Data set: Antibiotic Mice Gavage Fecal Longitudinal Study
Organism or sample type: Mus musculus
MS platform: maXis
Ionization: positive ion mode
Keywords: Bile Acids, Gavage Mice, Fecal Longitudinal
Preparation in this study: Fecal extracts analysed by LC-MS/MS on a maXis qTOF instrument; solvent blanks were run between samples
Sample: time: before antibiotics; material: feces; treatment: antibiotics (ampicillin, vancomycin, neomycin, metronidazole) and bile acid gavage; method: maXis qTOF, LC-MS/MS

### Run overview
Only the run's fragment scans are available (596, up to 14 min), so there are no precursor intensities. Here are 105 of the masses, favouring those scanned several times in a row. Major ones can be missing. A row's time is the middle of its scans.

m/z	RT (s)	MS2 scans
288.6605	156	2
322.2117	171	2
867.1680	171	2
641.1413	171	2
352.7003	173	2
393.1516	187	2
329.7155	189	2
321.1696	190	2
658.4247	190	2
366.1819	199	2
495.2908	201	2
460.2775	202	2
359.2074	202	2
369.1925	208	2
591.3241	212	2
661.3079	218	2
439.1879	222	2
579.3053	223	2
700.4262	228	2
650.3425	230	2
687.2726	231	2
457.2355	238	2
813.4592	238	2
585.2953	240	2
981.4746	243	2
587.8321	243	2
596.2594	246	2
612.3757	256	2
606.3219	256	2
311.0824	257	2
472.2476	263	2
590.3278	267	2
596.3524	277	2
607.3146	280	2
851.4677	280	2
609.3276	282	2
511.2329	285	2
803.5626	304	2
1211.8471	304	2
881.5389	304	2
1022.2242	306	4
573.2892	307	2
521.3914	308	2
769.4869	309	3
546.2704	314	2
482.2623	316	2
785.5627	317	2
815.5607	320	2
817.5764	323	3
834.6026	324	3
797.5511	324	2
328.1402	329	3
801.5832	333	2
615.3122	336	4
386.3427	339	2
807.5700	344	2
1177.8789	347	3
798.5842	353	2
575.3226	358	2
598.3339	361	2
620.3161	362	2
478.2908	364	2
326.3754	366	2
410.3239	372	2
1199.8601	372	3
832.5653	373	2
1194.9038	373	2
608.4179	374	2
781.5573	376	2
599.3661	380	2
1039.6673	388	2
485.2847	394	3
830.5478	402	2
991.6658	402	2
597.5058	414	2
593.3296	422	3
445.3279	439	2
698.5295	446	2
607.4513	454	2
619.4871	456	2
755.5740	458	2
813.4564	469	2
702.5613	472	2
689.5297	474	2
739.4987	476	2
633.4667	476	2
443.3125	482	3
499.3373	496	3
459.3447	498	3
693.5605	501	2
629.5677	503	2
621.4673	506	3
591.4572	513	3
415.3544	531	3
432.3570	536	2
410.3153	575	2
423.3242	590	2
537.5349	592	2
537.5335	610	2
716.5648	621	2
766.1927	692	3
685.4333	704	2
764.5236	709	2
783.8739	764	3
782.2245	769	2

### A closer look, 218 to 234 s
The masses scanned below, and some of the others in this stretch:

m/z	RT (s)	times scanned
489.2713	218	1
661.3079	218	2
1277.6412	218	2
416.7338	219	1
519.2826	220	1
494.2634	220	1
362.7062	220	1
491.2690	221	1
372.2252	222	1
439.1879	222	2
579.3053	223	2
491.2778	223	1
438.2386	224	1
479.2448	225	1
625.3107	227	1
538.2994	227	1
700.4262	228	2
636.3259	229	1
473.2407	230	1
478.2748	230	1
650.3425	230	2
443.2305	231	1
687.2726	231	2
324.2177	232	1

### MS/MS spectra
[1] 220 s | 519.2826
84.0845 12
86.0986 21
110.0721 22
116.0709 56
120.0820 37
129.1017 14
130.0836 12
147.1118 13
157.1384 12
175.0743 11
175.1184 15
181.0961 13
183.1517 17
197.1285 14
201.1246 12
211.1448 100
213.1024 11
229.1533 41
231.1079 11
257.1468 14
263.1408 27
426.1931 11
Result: Likely formula C26H38N4O7 ([M+H]+, ion C26H39N4O7+). This scan alone may not settle the call.
Annotated peaks: m/z 110.0721 C5H8N3+; m/z 116.0709 C5H10NO2+; m/z 120.0820 C8H10N+; m/z 129.1017 C6H13N2O+; m/z 147.1118 C6H15N2O2+; m/z 175.0743 C11H11O2+; m/z 175.1184 C6H15N4O2+; m/z 181.0961 C9H13N2O2+; m/z 197.1285 C10H17N2O2+; m/z 201.1246 C9H17N2O3+; m/z 211.1448 C11H19N2O2+; m/z 213.1024 C13H13N2O+; m/z 229.1533 C11H21N2O3+; m/z 231.1079 C8H15N4O4+; m/z 426.1931 C24H28NO6+

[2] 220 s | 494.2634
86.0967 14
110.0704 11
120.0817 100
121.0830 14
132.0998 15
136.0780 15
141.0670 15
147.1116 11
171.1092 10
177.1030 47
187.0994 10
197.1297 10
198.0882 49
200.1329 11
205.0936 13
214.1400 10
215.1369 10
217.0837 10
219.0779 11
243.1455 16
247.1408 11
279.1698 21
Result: By mass alone: 147.1116 C6H15N2O2+, 86.0967 C5H12N+. Formula: undetermined. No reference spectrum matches.

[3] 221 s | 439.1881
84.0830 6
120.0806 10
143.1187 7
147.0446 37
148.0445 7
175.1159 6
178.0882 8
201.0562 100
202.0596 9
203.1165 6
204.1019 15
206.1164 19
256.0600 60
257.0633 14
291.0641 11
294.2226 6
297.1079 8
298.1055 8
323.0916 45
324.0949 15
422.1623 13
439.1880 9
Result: Likely formula C24H26N2O6 ([M+H]+, ion C24H27N2O6+).
Annotated peaks: m/z 120.0806 C8H10N+; m/z 143.1187 C7H15N2O+; m/z 147.0446 C9H7O2+; m/z 201.0562 C12H9O3+; m/z 203.1165 C12H15N2O+; m/z 204.1019 C12H14NO2+; m/z 206.1164 C12H16NO2+; m/z 256.0600 C14H10NO4+ (C10H17NO2 lost); m/z 291.0641 C18H11O4+ (C6H16N2O2 lost); m/z 297.1079 C13H17N2O6+ (C11H10 lost); m/z 298.1055 C17H16NO4+ (C7H11NO2 lost); m/z 323.0916 C19H15O5+ (C5H12N2O lost); m/z 422.1623 C24H24NO6+ (NH3 lost); m/z 439.1880 C24H27N2O6+ precursor

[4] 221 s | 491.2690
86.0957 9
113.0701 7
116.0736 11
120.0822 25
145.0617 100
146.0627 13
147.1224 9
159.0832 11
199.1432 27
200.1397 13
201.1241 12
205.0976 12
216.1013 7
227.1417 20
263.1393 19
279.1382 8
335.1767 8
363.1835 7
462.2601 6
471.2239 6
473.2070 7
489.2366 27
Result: By mass alone: 86.0957 C5H12N+. Formula: undetermined. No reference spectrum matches.

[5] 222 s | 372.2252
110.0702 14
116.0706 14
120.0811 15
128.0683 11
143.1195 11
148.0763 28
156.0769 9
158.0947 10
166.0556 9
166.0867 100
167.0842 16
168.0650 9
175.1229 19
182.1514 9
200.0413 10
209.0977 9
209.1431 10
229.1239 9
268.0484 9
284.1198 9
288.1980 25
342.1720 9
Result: By mass alone: 120.0811 C8H10N+, 116.0706 C5H10NO2+. Formula: undetermined. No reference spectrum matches.

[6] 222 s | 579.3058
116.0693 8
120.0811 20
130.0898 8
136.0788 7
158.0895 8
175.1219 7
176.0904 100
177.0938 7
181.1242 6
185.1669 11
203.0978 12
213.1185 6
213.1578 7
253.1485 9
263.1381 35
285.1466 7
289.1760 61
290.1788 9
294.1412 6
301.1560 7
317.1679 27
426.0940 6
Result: By mass alone: 120.0811 C8H10N+, 116.0693 C5H10NO2+. Often a marker: 120.0811 (phenylalanine immonium); isomers are possible. Formula: undetermined. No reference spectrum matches.

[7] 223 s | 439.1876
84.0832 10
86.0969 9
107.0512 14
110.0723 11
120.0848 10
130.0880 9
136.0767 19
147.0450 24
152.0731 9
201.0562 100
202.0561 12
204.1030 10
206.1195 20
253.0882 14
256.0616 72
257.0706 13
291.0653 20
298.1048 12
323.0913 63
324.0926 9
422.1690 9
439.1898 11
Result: Likely formula C24H26N2O6 ([M+H]+, ion C24H27N2O6+). This scan alone may not settle the call.
Annotated peaks: m/z 86.0969 C5H12N+; m/z 136.0767 C8H10NO+; m/z 147.0450 C9H7O2+; m/z 201.0562 C12H9O3+; m/z 204.1030 C12H14NO2+; m/z 206.1195 C12H16NO2+; m/z 253.0882 C16H13O3+ (C8H14N2O3 lost); m/z 256.0616 C14H10NO4+ (C10H17NO2 lost); m/z 291.0653 C18H11O4+ (C6H16N2O2 lost); m/z 298.1048 C17H16NO4+ (C7H11NO2 lost); m/z 323.0913 C19H15O5+ (C5H12N2O lost); m/z 439.1898 C24H27N2O6+ precursor

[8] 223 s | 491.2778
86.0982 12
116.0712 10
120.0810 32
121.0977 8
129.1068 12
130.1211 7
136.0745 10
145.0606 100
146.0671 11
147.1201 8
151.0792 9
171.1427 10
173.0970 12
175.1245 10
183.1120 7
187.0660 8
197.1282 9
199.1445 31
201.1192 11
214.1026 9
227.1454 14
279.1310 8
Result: By mass alone: 120.0810 C8H10N+, 116.0712 C5H10NO2+. Often a marker: 120.0810 (phenylalanine immonium); isomers are possible. Formula: undetermined. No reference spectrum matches.

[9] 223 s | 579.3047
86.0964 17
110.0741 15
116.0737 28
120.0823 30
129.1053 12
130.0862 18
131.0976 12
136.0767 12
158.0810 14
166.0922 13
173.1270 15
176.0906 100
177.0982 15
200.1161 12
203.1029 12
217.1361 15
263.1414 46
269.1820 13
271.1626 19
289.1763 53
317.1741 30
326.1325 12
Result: By mass alone: 86.0964 C5H12N+. Often a marker: 86.0964 (leucine or isoleucine immonium); isomers are possible. Formula: undetermined. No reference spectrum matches.

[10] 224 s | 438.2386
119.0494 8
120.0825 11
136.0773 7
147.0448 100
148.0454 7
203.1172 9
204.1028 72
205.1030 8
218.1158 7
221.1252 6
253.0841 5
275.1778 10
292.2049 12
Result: [M+H]+ of C25H31N3O4, probably Dicoumaroyl Spermidine, O=C(C=Cc1ccc(O)cc1)NCCCCNCCCNC(=O)C=Cc1ccc(O)cc1.
Annotated peaks: m/z 119.0494 C8H7O+; m/z 136.0773 C8H10NO+; m/z 147.0448 C9H7O2+ coumaroyl acylium; m/z 203.1172 C12H15N2O+; m/z 204.1028 C12H14NO2+; m/z 205.1030 C16H13+; m/z 218.1158 C13H16NO2+
Structure candidates for C25H31N3O4 [M+H]+, most likely first: 74% Dicoumaroyl Spermidine, O=C(C=Cc1ccc(O)cc1)NCCCCNCCCNC(=O)C=Cc1ccc(O)cc1; 7% O=C1CC(c2ccc(O)cc2)NCCCN(C(=O)C=Cc2ccc(O)cc2)CCCCN1; 19% not listed

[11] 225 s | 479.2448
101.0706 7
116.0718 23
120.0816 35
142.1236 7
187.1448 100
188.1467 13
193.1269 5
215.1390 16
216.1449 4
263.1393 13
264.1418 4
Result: By mass alone: 116.0718 C5H10NO2+, 101.0706 C4H9N2O+. Formula: undetermined. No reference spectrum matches.

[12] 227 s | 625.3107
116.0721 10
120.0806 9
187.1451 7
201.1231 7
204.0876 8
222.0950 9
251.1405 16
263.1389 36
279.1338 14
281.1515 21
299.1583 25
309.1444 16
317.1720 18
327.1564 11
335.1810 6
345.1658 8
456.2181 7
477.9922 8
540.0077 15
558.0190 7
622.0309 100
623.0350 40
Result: Likely formula C29H44N4O11 ([M+H]+, ion C29H45N4O11+).
Annotated peaks: m/z 116.0721 C5H10NO2+; m/z 120.0806 C8H10N+; m/z 187.1451 C9H19N2O2+; m/z 201.1231 C9H17N2O3+; m/z 204.0876 C8H14NO5+; m/z 263.1389 C14H19N2O3+; m/z 279.1338 C14H19N2O4+; m/z 309.1444 C15H21N2O5+; m/z 345.1658 C15H25N2O7+

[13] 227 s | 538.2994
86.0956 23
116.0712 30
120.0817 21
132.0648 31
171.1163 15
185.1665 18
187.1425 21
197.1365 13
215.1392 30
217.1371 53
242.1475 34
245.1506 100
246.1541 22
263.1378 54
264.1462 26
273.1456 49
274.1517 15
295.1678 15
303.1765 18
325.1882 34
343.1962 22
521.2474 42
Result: By mass alone: 132.0648 C5H10NO3+, 116.0712 C5H10NO2+, 86.0956 C5H12N+. Often a marker: 86.0956 (leucine or isoleucine immonium); isomers are possible. Formula: undetermined. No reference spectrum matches.

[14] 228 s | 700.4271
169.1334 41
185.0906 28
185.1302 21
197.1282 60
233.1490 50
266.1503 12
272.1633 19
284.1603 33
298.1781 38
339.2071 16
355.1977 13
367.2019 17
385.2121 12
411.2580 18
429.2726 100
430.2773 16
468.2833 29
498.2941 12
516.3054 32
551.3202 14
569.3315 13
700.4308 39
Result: Candidate ion formulas, none certain: C42H58N3O6+, score 0.13. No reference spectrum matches.

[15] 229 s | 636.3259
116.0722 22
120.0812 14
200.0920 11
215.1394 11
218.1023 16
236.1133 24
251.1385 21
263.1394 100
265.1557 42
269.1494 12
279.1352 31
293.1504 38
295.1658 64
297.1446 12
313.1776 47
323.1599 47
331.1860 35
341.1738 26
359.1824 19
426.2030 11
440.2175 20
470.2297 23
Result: By mass alone: 120.0812 C8H10N+, 116.0722 C5H10NO2+. Candidate ion formulas, none certain: C33H51NO9P+, score 0.13. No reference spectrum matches.

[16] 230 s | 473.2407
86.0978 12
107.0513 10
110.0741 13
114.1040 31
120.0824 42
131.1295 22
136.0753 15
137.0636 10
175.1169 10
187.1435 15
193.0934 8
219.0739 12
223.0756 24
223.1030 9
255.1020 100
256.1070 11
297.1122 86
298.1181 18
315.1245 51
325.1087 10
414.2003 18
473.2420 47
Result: Tentative composition C24H33N4O6+.
Annotated peaks: m/z 86.0978 C5H12N+; m/z 120.0824 C8H10N+; m/z 131.1295 C5H15N4+; m/z 136.0753 C8H10NO+; m/z 187.1435 C9H19N2O2+; m/z 193.0934 C5H13N4O4+; m/z 223.0756 C15H11O2+; m/z 223.1030 C6H15N4O5+; m/z 255.1020 C16H15O3+; m/z 297.1122 C18H17O4+ (C6H16N4O2 lost); m/z 315.1245 C18H19O5+ (C6H14N4O lost); m/z 325.1087 C19H17O5+ (C5H16N4O lost); m/z 414.2003 C22H28N3O5+ (C2H5NO lost); m/z 473.2420 C24H33N4O6+ precursor

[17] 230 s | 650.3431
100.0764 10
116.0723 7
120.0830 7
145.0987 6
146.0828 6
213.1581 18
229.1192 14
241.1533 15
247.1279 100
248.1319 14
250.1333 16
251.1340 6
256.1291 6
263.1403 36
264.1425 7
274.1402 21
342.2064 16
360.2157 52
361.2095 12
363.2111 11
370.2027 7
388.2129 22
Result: Tentative composition C31H48N5O10+. This scan alone may not settle the call.
Annotated peaks: m/z 100.0764 C5H10NO+; m/z 145.0987 C6H13N2O2+; m/z 229.1192 C10H17N2O4+; m/z 241.1533 C12H21N2O3+; m/z 247.1279 C10H19N2O5+; m/z 250.1333 C16H16N3+; m/z 256.1291 C11H18N3O4+; m/z 274.1402 C11H20N3O5+; m/z 342.2064 C21H28NO3+; m/z 370.2027 C22H28NO4+; m/z 388.2129 C22H30NO5+

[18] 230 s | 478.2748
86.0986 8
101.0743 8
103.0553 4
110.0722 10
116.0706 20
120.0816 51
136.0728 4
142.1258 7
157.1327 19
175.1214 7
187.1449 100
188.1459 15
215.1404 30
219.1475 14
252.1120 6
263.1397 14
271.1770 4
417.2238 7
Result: By mass alone: 120.0816 C8H10N+, 116.0706 C5H10NO2+. Often a marker: 120.0816 (phenylalanine immonium); isomers are possible. Formula: undetermined. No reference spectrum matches.

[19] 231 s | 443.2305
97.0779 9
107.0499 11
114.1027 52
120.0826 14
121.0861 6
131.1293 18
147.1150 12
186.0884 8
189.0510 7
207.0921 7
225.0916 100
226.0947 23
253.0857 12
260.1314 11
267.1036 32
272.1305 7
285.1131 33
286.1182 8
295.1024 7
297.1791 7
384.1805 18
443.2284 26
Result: Tentative composition C23H31N4O5+. This scan alone may not settle the call.
Annotated peaks: m/z 107.0499 C7H7O+; m/z 114.1027 C5H12N3+; m/z 131.1293 C5H15N4+; m/z 186.0884 C7H12N3O3+; m/z 189.0510 C6H9N2O5+; m/z 207.0921 C14H11N2+; m/z 225.0916 C15H13O2+; m/z 253.0857 C16H13O3+ (C7H18N4O2 lost); m/z 272.1305 C16H18NO3+ (C7H13N3O2 lost); m/z 285.1131 C17H17O4+ (C6H14N4O lost); m/z 295.1024 C12H15N4O5+ (C11H16 lost); m/z 297.1791 C15H25N2O4+ (C8H6N2O lost); m/z 384.1805 C22H26NO5+ (CH5N3 lost); m/z 443.2284 C23H31N4O5+ precursor

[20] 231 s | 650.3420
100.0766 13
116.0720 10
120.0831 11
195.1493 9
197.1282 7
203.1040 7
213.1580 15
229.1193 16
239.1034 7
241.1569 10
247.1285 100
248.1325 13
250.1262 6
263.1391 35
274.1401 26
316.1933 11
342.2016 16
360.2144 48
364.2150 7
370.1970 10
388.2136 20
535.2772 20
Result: Tentative composition C31H48N5O10+. This scan alone may not settle the call.
Annotated peaks: m/z 100.0766 C5H10NO+; m/z 116.0720 C5H10NO2+; m/z 195.1493 C11H19N2O+; m/z 197.1282 C10H17N2O2+; m/z 203.1040 C8H15N2O4+; m/z 229.1193 C10H17N2O4+; m/z 239.1034 C11H15N2O4+; m/z 247.1285 C10H19N2O5+; m/z 263.1391 C14H19N2O3+; m/z 274.1401 C11H20N3O5+; m/z 370.1970 C17H28N3O6+; m/z 535.2772 C26H39N4O8+ (C5H9NO2 lost)

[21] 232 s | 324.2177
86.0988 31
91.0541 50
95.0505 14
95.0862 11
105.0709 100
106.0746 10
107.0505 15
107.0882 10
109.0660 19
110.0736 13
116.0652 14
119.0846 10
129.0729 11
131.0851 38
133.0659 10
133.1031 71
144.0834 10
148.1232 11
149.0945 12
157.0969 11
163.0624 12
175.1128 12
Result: Tentative composition C18H30NO4+. This scan alone may not settle the call.
Annotated peaks: m/z 91.0541 C7H7+; m/z 95.0505 C6H7O+; m/z 95.0862 C7H11+; m/z 105.0709 C8H9+; m/z 107.0505 C7H7O+; m/z 109.0660 C7H9O+; m/z 119.0846 C9H11+; m/z 131.0851 C10H11+ (C8H19NO4 lost); m/z 133.0659 C9H9O+ (C9H21NO3 lost); m/z 149.0945 C10H13O+ (C8H17NO3 lost); m/z 175.1128 C12H15O+ (C6H15NO3 lost)

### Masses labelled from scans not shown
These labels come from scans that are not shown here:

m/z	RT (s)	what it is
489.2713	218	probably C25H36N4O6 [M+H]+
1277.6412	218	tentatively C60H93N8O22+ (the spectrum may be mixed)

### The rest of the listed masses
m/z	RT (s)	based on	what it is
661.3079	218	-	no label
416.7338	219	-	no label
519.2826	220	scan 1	probably C26H38N4O7 [M+H]+
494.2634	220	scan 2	no label
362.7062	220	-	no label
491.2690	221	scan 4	no label
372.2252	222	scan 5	no label
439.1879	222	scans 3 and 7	probably C24H26N2O6 [M+H]+
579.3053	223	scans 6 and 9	no label
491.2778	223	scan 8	no label
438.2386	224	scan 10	likely Dicoumaroyl Spermidine, C25H31N3O4 [M+H]+
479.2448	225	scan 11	no label
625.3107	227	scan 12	probably C29H44N4O11 [M+H]+
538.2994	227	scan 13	no label
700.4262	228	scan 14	no label
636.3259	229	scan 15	no label
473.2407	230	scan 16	tentatively C24H33N4O6+
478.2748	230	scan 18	no label
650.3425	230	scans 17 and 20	tentatively C31H48N5O10+
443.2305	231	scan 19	tentatively C23H31N4O5+
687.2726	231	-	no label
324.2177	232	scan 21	tentatively C18H30NO4+